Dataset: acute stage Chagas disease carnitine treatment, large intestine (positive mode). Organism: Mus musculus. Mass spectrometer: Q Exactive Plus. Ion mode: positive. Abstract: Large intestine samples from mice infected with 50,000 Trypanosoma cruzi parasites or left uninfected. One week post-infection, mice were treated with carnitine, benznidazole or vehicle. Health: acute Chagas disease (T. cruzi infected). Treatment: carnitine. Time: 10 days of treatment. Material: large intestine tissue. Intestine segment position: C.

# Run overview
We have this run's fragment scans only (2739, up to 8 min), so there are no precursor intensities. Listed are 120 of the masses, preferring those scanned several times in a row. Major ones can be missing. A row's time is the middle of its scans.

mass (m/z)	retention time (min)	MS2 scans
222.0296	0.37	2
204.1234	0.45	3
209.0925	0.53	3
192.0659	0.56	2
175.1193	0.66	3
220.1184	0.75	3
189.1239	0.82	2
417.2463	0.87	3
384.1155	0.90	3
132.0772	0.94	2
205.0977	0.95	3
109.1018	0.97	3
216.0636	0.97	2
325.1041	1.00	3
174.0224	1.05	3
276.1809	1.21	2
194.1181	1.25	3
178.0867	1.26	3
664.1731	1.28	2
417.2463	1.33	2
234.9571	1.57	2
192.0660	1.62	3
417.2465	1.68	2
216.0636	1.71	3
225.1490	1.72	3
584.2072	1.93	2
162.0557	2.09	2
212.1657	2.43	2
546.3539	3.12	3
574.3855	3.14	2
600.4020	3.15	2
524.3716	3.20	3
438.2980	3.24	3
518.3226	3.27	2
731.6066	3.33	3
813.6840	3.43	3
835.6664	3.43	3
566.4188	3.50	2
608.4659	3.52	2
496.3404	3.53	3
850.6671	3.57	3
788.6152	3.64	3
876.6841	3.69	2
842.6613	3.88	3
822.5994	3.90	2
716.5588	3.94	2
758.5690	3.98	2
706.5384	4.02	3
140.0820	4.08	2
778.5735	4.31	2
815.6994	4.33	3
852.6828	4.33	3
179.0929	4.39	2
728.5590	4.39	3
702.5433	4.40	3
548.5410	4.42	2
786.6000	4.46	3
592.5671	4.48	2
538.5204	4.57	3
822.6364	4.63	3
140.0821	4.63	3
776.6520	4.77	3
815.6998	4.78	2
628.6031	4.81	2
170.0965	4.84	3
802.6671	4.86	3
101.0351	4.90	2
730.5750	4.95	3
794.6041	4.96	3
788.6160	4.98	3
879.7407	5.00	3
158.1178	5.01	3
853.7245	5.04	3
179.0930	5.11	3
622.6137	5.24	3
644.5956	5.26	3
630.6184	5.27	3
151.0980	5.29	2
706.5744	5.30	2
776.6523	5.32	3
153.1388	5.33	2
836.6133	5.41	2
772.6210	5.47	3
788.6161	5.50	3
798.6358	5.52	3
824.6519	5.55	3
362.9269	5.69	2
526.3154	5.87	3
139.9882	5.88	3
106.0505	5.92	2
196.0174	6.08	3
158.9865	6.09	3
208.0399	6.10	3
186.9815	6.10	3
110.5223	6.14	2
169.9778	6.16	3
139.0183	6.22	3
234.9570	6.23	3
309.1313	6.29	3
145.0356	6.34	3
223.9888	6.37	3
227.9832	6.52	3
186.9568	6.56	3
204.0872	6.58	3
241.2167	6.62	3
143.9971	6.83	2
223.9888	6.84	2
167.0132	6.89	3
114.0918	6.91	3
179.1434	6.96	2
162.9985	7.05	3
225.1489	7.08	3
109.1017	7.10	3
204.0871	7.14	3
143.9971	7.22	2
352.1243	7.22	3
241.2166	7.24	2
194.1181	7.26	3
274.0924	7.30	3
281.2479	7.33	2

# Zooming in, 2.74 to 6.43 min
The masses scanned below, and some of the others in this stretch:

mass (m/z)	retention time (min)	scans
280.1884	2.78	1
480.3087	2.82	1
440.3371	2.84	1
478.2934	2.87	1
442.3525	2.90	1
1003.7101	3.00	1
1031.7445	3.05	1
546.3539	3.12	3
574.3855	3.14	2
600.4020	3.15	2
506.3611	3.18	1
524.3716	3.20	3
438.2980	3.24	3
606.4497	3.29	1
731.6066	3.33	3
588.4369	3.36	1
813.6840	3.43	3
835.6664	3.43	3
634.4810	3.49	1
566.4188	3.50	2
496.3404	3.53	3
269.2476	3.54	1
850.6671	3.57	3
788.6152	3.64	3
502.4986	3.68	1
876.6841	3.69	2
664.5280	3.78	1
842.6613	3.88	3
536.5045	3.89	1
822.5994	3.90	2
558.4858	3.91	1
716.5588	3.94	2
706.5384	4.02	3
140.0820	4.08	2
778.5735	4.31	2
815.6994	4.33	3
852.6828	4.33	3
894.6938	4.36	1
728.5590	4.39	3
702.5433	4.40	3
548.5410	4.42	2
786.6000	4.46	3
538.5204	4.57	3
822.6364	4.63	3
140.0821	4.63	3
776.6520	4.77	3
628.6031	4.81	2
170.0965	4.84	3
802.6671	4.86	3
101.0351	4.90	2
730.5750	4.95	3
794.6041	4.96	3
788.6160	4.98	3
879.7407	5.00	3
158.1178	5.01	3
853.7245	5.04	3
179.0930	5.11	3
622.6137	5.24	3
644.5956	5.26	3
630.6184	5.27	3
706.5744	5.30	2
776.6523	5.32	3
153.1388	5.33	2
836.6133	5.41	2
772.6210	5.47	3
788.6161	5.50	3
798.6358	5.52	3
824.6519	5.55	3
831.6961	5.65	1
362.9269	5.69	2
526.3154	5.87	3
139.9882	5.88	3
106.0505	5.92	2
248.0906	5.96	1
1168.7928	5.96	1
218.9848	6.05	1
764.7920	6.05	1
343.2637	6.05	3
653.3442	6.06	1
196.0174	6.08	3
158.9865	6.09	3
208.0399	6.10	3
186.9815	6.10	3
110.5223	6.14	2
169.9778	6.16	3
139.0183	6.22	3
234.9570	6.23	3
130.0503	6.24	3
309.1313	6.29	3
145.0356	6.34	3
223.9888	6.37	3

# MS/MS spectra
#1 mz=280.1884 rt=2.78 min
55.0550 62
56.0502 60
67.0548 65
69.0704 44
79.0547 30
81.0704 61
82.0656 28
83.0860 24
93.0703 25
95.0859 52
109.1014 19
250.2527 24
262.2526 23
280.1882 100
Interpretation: Ion C14H27NNaO3+, likely [M+Na]+ of C14H27NO3; structure open. This ion alone may not settle the call. Confidence 0.82.
Peak formulas, by exact mass: 280.1882: precursor; 109.1014: C8H13+ (C6H14NNaO3 lost); 95.0859: C7H11+ (C7H16NNaO3 lost); 93.0703: C7H9+; 83.0860: C6H11+ (C8H16NNaO3 lost); 82.0656: C5H8N+ (C9H19NaO3 lost); 81.0704: C6H9+ (C8H18NNaO3 lost); 79.0547: C6H7+; 69.0704: C5H9+; 67.0548: C5H7+; 56.0502: C3H6N+; 55.0550: C4H7+

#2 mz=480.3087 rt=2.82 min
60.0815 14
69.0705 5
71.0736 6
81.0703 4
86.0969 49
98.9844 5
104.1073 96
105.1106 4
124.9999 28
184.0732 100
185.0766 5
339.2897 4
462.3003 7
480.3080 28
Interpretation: lysophosphatidylcholine; LPC 15:1; C23H46NO7P; [M+H]+.
Peak formulas, by exact mass: 480.3080: precursor; 462.3003: C23H45NO6P+ (H2O lost); 184.0732: C5H15NO4P+; 124.9999: C2H6O4P+; 104.1073: C5H14NO+; 98.9844: H4O4P+; 86.0969: C5H12N+; 69.0705: C5H9+; 60.0815: C3H10N+

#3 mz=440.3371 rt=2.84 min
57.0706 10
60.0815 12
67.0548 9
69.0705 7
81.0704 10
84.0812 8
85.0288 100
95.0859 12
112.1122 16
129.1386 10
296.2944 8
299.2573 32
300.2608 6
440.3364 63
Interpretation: [M+H]+ of CAR 18:2;O, C25H45NO5 (rule-based lipid annotation).
Peak formulas, by exact mass: 440.3364: precursor; 296.2944: C19H38NO+ (C6H8O4 lost); 112.1122: C7H14N+; 95.0859: C7H11+; 85.0288: C4H5O2+; 84.0812: C5H10N+; 81.0704: C6H9+; 69.0705: C5H9+; 67.0548: C5H7+; 60.0815: C3H10N+; 57.0706: C4H9+

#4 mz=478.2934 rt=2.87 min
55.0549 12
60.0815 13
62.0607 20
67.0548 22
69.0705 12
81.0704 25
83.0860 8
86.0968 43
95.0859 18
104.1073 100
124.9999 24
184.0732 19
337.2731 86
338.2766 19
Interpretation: Appears at about the same time as scan 3, and together they fit one molecule, C25H45NO5, as [M+H]+ there and [M+K]+ here. The ion is then C25H45KNO5+.
Peak formulas, by exact mass: 337.2731: C21H37O3+ (C4H8KNO2 lost); 124.9999: C4H6KO2+; 104.1073: C5H14NO+; 95.0859: C7H11+; 86.0968: C5H12N+; 83.0860: C6H11+; 81.0704: C6H9+; 69.0705: C5H9+; 67.0548: C5H7+; 62.0607: C2H8NO+; 60.0815: C3H10N+; 55.0549: C4H7+

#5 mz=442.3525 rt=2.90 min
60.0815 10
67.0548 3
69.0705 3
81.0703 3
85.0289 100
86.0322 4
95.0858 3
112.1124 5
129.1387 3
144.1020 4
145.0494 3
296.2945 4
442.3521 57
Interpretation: Level 3: CAR 18:1;O | C25H47NO5 | [M+H]+.
Peak formulas, by exact mass: 442.3521: precursor; 112.1124: C7H14N+; 85.0289: C4H5O2+; 60.0815: C3H10N+

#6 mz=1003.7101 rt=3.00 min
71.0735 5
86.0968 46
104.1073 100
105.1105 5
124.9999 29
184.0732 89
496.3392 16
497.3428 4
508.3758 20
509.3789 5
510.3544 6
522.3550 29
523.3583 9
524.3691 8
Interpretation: By mass alone: 104.1073 C5H14NO+, 86.0968 C5H12N+. Often a marker: 104.1073 (choline); isomers are possible.

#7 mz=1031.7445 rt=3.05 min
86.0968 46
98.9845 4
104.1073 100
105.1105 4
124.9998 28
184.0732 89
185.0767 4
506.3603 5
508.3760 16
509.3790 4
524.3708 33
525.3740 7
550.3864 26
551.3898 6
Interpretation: By mass alone: 104.1073 C5H14NO+, 86.0968 C5H12N+. Often a marker: 104.1073 (choline); isomers are possible.

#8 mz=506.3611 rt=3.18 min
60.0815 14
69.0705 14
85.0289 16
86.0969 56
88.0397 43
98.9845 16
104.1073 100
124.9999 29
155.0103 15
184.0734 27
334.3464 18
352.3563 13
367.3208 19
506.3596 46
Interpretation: Best ion formula, uncertain: C26H53NO6P+. Confidence 0.53. Likely class: Glycerophospholipids.
Peak formulas, by exact mass: 506.3596: precursor; 367.3208: C23H43O3+ (C3H10NO3P lost); 334.3464: C23H44N+ (C3H9O6P lost); 184.0734: C5H15NO4P+; 155.0103: C3H8O5P+; 124.9999: C2H6O4P+; 104.1073: C5H14NO+; 98.9845: H4O4P+; 88.0397: C3H6NO2+; 86.0969: C5H12N+; 85.0289: C4H5O2+; 69.0705: C5H9+; 60.0815: C3H10N+

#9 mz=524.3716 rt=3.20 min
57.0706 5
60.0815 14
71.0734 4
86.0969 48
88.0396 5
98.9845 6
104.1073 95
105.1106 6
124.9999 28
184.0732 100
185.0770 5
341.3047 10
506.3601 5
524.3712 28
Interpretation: [M+H]+ of LPC 18:0, C26H54NO7P (rule-based lipid annotation).
Peak formulas, by exact mass: 524.3712: precursor; 506.3601: C26H53NO6P+ (H2O lost); 341.3047: C21H41O3+ (C5H14NO4P lost); 184.0732: C5H15NO4P+; 124.9999: C2H6O4P+; 104.1073: C5H14NO+; 98.9845: H4O4P+; 88.0396: C3H6NO2+; 86.0969: C5H12N+; 60.0815: C3H10N+; 57.0706: C4H9+

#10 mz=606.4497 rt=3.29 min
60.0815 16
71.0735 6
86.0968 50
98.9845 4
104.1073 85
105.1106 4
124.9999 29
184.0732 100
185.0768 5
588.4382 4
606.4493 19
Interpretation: Level 3: LPC 24:1 | C32H64NO7P | [M+H]+. Double-bond position and branching are not determined.
Peak formulas, by exact mass: 606.4493: precursor; 184.0732: C5H15NO4P+; 124.9999: C2H6O4P+; 104.1073: C5H14NO+; 86.0968: C5H12N+; 60.0815: C3H10N+

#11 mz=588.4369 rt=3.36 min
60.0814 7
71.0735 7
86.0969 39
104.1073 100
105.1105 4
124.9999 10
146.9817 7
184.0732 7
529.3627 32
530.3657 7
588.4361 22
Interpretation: Appears at about the same time as scan 10, and together they fit one molecule, C32H64NO7P, as [M+H]+ there and [M+H-H2O]+ here. Without that clue: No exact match. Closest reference: LPC O-18:0 ([M+Na]+ 532.3737), shifted by +56.0626 (+C4H8). That gives C30H64NO6P ([M+Na]+). Suggests C4H8 more (longer chain). The link is tentative.
Peak formulas, by exact mass: 588.4361: precursor; 529.3627: C27H55NaO6P+ (C3H9N lost); 146.9817: C2H5NaO4P+; 104.1073: C5H14NO+; 86.0969: C5H12N+; 60.0814: C3H10N+

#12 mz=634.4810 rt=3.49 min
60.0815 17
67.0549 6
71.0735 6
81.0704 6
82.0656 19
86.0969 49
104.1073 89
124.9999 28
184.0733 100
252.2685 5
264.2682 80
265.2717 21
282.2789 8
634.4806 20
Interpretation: Ion C34H69NO7P+, likely [M+H]+ of C34H68NO7P; structure open. Confidence 0.95. Likely class: Glycerophospholipids.
Peak formulas, by exact mass: 634.4806: precursor; 282.2789: C18H36NO+; 264.2682: C18H34N+; 252.2685: C17H34N+; 184.0733: C5H15NO4P+; 124.9999: C2H6O4P+; 104.1073: C5H14NO+; 86.0969: C5H12N+; 82.0656: C5H8N+; 81.0704: C6H9+; 67.0549: C5H7+; 60.0815: C3H10N+

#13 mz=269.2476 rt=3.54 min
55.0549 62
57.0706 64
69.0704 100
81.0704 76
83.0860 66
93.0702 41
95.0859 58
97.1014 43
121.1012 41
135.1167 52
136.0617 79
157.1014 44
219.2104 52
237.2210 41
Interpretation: Ion formula C17H33O2+; adduct and structure open. Confidence 1.00. Likely class: Fatty Acyls.
Possible structures for C17H34O3 [M+H-H2O]+ (probability): methyl 7-hydroxyhexadecanoate, CCCCCCCCCC(O)CCCCCC(=O)OC 7%; methyl 10-hydroxyhexadecanoate, CCCCCCC(O)CCCCCCCCC(=O)OC 7%; methyl 8-hydroxyhexadecanoate, CCCCCCCCC(O)CCCCCCC(=O)OC 6%; methyl 6-hydroxyhexadecanoate, CCCCCCCCCCC(O)CCCCC(=O)OC 5%; methyl 9-hydroxyhexadecanoate, CCCCCCCC(O)CCCCCCCC(=O)OC 3%; something else 72%
Peak formulas, by exact mass: 237.2210: C16H29O+ (CH4O lost); 219.2104: C16H27+; 135.1167: C10H15+; 121.1012: C9H13+; 97.1014: C7H13+ (C10H20O2 lost); 95.0859: C7H11+ (C10H22O2 lost); 93.0702: C7H9+; 83.0860: C6H11+ (C11H22O2 lost); 81.0704: C6H9+ (C11H24O2 lost); 69.0704: C5H9+; 57.0706: C4H9+; 55.0549: C4H7+

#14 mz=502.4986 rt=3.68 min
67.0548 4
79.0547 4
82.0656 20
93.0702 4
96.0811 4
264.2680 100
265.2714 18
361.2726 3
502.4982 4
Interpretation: Ion formula C34H64NO+; adduct and structure open.

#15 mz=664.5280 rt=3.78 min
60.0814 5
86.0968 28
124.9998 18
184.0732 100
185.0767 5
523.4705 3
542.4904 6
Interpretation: [M+H]+ of PC O-28:0, C36H74NO7P. Confidence 0.97.
Peak formulas, by exact mass: 184.0732: C5H15NO4P+; 124.9998: C2H6O4P+; 86.0968: C5H12N+; 60.0814: C3H10N+

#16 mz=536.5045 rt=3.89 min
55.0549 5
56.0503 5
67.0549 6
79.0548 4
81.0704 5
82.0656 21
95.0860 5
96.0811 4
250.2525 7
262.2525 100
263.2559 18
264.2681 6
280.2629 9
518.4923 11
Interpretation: Ion formula C34H66NO3+; adduct and structure open. Confidence 1.00. Likely class: Sphingolipids.
Peak formulas, by exact mass: 518.4923: C34H64NO2+ (H2O lost); 264.2681: C18H34N+; 262.2525: C18H32N+; 250.2525: C17H32N+; 96.0811: C6H10N+; 95.0860: C7H11+; 82.0656: C5H8N+; 81.0704: C6H9+; 79.0548: C6H7+; 67.0549: C5H7+; 56.0503: C3H6N+; 55.0549: C4H7+

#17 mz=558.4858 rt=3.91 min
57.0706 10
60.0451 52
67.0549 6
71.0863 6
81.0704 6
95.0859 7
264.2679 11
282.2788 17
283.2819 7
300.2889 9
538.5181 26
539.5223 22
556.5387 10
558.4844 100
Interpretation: [M+Na]+ of Cer 34:2;O2, C34H65NO3. This ion alone may not settle the call. Confidence 0.93.
Peak formulas, by exact mass: 558.4844: precursor; 282.2788: C18H36NO+; 264.2679: C16H35NNa+; 95.0859: C7H11+; 81.0704: C6H9+; 71.0863: C5H11+; 67.0549: C5H7+; 60.0451: C2H6NO+; 57.0706: C4H9+

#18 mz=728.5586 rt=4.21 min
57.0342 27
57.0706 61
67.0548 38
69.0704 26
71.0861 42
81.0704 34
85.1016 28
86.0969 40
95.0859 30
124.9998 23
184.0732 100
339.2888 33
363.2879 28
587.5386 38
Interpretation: Ion formula C39H80NNaO7P+; adduct and structure open. Confidence 0.93. Likely class: Glycerophospholipids. This ion alone may not settle the call.
Peak formulas, by exact mass: 587.5386: C37H72NaO3+ (C2H8NO4P lost); 363.2879: C21H40NaO3+; 95.0859: C7H11+; 86.0969: C5H12N+; 85.1016: C6H13+; 81.0704: C6H9+; 71.0861: C5H11+; 69.0704: C5H9+; 67.0548: C5H7+; 57.0706: C4H9+; 57.0342: C3H5O+

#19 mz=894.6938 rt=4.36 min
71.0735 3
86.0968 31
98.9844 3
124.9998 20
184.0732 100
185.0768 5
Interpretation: Lipid: PC 44:4 (C52H96NO8P, [M+H]+).
Peak formulas, by exact mass: 184.0732: C5H15NO4P+; 124.9998: C2H6O4P+; 86.0968: C5H12N+

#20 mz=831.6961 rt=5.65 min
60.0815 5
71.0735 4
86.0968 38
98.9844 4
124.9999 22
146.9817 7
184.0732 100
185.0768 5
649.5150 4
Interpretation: Ion formula C47H96N2O7P+; adduct and structure open. This ion alone may not settle the call. Confidence 0.97.
Peak formulas, by exact mass: 184.0732: C5H15NO4P+; 124.9999: C2H6O4P+; 86.0968: C5H12N+; 60.0815: C3H10N+

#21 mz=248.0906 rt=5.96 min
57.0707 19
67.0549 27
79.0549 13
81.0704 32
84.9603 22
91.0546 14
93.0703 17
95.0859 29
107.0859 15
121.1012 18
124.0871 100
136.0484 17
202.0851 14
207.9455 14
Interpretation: Neutral losses: CH2O2 to 202.0851. By mass alone: 124.0871 C6H10N3+, 121.1012 C9H13+, 107.0859 C8H11+, 95.0859 C7H11+, 93.0703 C7H9+, 91.0546 C7H7+, 81.0704 C6H9+, 79.0549 C6H7+, 67.0549 C5H7+, 57.0707 C4H9+.

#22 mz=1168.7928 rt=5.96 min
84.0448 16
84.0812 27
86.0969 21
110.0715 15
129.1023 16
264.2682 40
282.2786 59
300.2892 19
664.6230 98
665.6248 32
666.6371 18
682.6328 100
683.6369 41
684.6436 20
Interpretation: By mass alone: 110.0715 C5H8N3+, 86.0969 C5H12N+, 84.0812 C5H10N+, 84.0448 C4H6NO+. Often a marker: 110.0715 (histidine immonium), 84.0812 (lysine or pipecolate immonium), 84.0448 (glutamate or glutamine fragment); isomers are possible.

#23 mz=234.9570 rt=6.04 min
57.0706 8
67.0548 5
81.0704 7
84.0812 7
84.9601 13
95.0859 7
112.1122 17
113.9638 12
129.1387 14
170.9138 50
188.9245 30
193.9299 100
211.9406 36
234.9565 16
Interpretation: Likely inorganic or metal-containing ion. Confidence 0.80.

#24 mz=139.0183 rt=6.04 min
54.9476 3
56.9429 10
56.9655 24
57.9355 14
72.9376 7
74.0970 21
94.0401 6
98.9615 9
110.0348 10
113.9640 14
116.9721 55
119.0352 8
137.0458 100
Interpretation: Likely inorganic or metal-containing ion. This scan alone may not settle the call. Confidence 0.78.

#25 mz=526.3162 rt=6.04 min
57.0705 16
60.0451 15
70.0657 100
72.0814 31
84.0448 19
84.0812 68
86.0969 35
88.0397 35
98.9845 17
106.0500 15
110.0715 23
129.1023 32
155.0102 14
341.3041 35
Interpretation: A weak lead: LPS 18:0, C24H48NO9P, [M+H]+. Confidence 0.58.
Peak formulas, by exact mass: 155.0102: C3H8O5P+; 106.0500: C3H8NO3+; 98.9845: H4O4P+; 88.0397: C3H6NO2+; 86.0969: C5H12N+; 84.0812: C5H10N+; 84.0448: C4H6NO+; 72.0814: C4H10N+; 70.0657: C4H8N+; 60.0451: C2H6NO+; 57.0705: C4H9+

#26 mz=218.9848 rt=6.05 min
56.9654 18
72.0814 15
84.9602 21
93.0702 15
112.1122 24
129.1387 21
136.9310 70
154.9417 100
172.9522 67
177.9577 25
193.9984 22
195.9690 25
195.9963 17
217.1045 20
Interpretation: Likely inorganic or metal-containing ion. This scan alone may not settle the call. Confidence 0.78.

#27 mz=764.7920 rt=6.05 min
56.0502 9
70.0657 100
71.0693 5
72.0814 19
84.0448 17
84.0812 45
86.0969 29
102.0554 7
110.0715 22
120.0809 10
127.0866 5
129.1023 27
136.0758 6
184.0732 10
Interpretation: By mass alone: 120.0809 C8H10N+, 110.0715 C5H8N3+, 102.0554 C4H8NO2+, 86.0969 C5H12N+, 84.0812 C5H10N+, 84.0448 C4H6NO+, 72.0814 C4H10N+, 70.0657 C4H8N+, 56.0502 C3H6N+. Often a marker: 110.0715 (histidine immonium), 84.0812 (lysine or pipecolate immonium), 84.0448 (glutamate or glutamine fragment); isomers are possible.

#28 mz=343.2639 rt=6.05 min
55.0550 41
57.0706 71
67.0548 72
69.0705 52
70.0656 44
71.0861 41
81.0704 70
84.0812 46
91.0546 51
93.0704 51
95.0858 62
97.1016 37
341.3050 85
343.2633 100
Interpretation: By mass alone: 97.1016 C7H13+, 95.0858 C7H11+, 93.0704 C7H9+, 91.0546 C7H7+, 84.0812 C5H10N+, 81.0704 C6H9+, 71.0861 C5H11+, 70.0656 C4H8N+, 69.0705 C5H9+, 67.0548 C5H7+, 57.0706 C4H9+, 55.0550 C4H7+. Often a marker: 91.0546 (benzyl or tropylium), 84.0812 (lysine or pipecolate immonium), 70.0656 (proline immonium); isomers are possible.

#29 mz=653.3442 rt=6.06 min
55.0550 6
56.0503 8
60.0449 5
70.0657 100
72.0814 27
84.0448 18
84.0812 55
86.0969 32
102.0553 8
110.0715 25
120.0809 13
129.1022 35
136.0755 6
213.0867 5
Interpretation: By mass alone: 120.0809 C8H10N+, 110.0715 C5H8N3+, 102.0553 C4H8NO2+, 86.0969 C5H12N+, 84.0812 C5H10N+, 84.0448 C4H6NO+, 72.0814 C4H10N+, 70.0657 C4H8N+, 56.0503 C3H6N+, 55.0550 C4H7+. Often a marker: 110.0715 (histidine immonium), 86.0969 (leucine or isoleucine immonium), 84.0812 (lysine or pipecolate immonium); isomers are possible.

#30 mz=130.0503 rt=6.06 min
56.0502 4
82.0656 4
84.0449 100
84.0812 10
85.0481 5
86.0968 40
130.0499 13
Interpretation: [M+H]+ of C5H7NO3; probably Pyroglutamic acid, O=C1CCC(C(=O)O)N1 or a near isomer. Confidence 0.78. Likely class: Carboxylic acids and derivatives.
Possible structures for C5H7NO3 [M+H]+ (probability): Pyroglutamic acid, O=C1CCC(C(=O)O)N1 44%; 4-hydroxy-2,3-dihydro-1H-pyrrole-2-carboxylic acid, O=C(O)C1CC(O)=CN1 3%; something else 53%
Peak formulas, by exact mass: 130.0499: precursor; 84.0449: C4H6NO+ (CH2O2 lost)

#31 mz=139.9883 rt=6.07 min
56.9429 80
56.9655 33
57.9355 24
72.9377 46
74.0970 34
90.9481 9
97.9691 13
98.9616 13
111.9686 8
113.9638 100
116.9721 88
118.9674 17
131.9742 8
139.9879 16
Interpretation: Likely inorganic or metal-containing ion. Confidence 0.80.

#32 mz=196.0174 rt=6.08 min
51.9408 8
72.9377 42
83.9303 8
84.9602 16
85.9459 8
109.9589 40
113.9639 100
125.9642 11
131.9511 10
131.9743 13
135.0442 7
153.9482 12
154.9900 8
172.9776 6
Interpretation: Likely inorganic or metal-containing ion. Confidence 0.80.

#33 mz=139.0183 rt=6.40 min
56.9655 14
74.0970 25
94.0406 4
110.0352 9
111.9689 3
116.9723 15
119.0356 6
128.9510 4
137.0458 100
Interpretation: Likely inorganic or metal-containing ion. This scan alone may not settle the call. Confidence 0.78.

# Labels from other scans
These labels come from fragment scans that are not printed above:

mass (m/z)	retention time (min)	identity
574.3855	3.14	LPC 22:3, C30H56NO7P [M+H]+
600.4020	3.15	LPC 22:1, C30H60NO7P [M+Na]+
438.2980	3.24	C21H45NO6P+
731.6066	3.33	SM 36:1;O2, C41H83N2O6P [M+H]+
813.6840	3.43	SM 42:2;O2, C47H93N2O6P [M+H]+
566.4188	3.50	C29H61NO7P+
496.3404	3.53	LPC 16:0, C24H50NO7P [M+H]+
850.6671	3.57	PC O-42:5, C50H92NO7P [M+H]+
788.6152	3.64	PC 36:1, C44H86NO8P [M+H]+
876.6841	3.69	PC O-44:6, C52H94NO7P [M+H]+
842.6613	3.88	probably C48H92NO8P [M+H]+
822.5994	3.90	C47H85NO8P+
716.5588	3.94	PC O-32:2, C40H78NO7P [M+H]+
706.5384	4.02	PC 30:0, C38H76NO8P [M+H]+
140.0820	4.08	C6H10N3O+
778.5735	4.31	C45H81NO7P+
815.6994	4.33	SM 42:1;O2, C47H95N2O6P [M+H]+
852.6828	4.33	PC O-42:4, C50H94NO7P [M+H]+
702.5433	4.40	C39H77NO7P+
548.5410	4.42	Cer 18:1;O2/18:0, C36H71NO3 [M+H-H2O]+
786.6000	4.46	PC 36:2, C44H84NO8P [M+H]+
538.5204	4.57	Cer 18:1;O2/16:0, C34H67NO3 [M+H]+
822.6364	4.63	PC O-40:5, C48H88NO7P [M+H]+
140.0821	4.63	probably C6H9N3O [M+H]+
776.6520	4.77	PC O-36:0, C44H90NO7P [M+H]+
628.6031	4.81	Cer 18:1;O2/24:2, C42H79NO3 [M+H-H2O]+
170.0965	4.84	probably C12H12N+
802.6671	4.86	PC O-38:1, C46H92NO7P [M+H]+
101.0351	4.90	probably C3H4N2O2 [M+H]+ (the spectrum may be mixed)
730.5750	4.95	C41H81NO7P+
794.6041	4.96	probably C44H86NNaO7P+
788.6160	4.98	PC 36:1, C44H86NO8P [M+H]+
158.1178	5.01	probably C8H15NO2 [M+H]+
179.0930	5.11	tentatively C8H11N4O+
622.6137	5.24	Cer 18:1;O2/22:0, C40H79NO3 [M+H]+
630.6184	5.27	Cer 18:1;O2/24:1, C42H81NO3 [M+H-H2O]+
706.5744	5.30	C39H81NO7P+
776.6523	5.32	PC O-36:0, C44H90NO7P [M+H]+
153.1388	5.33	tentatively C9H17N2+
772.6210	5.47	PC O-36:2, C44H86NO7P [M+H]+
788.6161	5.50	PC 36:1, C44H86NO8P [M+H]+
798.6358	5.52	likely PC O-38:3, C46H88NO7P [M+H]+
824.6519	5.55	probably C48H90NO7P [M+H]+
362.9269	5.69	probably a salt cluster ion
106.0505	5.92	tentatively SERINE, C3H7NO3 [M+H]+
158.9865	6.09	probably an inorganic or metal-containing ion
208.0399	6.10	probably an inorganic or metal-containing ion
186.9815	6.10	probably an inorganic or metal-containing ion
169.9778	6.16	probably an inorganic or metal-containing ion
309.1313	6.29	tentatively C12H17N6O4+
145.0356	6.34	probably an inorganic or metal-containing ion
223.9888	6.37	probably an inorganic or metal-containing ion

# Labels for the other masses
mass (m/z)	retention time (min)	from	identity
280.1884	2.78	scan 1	probably C14H27NO3 [M+Na]+
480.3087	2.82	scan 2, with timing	LPC 15:1, C23H46NO7P [M+H]+, though it may just be [M+K]+ of the molecule that gives 442.3525 (CAR 18:1;O)
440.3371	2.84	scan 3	CAR 18:2;O, C25H45NO5 [M+H]+
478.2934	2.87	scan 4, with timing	probably [M+K]+ of the molecule that gives 440.3371 (CAR 18:2;O)
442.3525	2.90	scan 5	CAR 18:1;O, C25H47NO5 [M+H]+
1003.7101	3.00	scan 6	unassigned
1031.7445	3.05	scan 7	unassigned
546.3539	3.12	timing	probably [M+Na]+ of the molecule that gives 524.3716 (LPC 18:0)
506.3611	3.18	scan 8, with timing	probably [M+H-H2O]+ of the molecule that gives 524.3716 (LPC 18:0)
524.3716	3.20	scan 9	LPC 18:0, C26H54NO7P [M+H]+
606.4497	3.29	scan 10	LPC 24:1, C32H64NO7P [M+H]+
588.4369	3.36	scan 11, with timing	probably C30H64NO6P [M+Na]+, though it may just be [M+H-H2O]+ of the molecule that gives 606.4497 (LPC 24:1)
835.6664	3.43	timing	probably [M+Na]+ of the molecule that gives 813.6840 (SM 42:2;O2)
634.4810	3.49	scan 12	probably C34H68NO7P [M+H]+
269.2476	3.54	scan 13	C17H33O2+
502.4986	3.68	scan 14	probably C34H64NO+
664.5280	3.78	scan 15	PC O-28:0, C36H74NO7P [M+H]+
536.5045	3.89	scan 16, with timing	probably [M+H]+ of the molecule that gives 558.4858 (likely Cer 34:2;O2)
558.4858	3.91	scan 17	likely Cer 34:2;O2, C34H65NO3 [M+Na]+
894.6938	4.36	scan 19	PC 44:4, C52H96NO8P [M+H]+
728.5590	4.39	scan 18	probably C39H80NNaO7P+
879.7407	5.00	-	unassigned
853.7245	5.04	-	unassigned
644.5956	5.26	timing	probably [M+Na]+ of the molecule that gives 622.6137 (Cer 18:1;O2/22:0)
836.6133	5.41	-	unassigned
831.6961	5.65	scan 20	probably C47H96N2O7P+
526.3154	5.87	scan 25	tentatively LPS 18:0, C24H48NO9P [M+H]+
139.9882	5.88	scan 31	probably an inorganic or metal-containing ion
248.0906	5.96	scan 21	unassigned
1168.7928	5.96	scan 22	unassigned
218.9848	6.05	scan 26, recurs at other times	probably an inorganic or metal-containing ion (perhaps background, or a peak's tail)
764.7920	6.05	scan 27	unassigned
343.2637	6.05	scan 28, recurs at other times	unassigned (perhaps background, or a peak's tail)
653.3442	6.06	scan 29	unassigned
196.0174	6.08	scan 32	probably an inorganic or metal-containing ion
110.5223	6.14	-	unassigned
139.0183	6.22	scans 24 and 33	probably an inorganic or metal-containing ion
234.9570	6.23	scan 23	probably an inorganic or metal-containing ion
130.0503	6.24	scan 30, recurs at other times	likely Pyroglutamic acid or an isomer, C5H7NO3 [M+H]+ (perhaps background, or a peak's tail)

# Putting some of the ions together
- At 2.84 min, 2 masses probably come from one molecule, CAR 18:2;O (C25H45NO5): 440.3371 [M+H]+ and 478.2934 [M+K]+.
- At 3.20 min, 3 masses probably come from one molecule, LPC 18:0 (C26H54NO7P): 524.3716 [M+H]+, 546.3539 [M+Na]+ and 506.3611 [M+H-H2O]+.
- At 3.43 min, 2 masses probably come from one molecule, SM 42:2;O2 (C47H93N2O6P): 813.6840 [M+H]+ and 835.6664 [M+Na]+.
- At 3.91 min, 2 masses probably come from one molecule, likely Cer 34:2;O2 (C34H65NO3): 558.4858 [M+Na]+ and 536.5045 [M+H]+.
- At 5.24 min, 2 masses probably come from one molecule, Cer 18:1;O2/22:0 (C40H79NO3): 622.6137 [M+H]+ and 644.5956 [M+Na]+.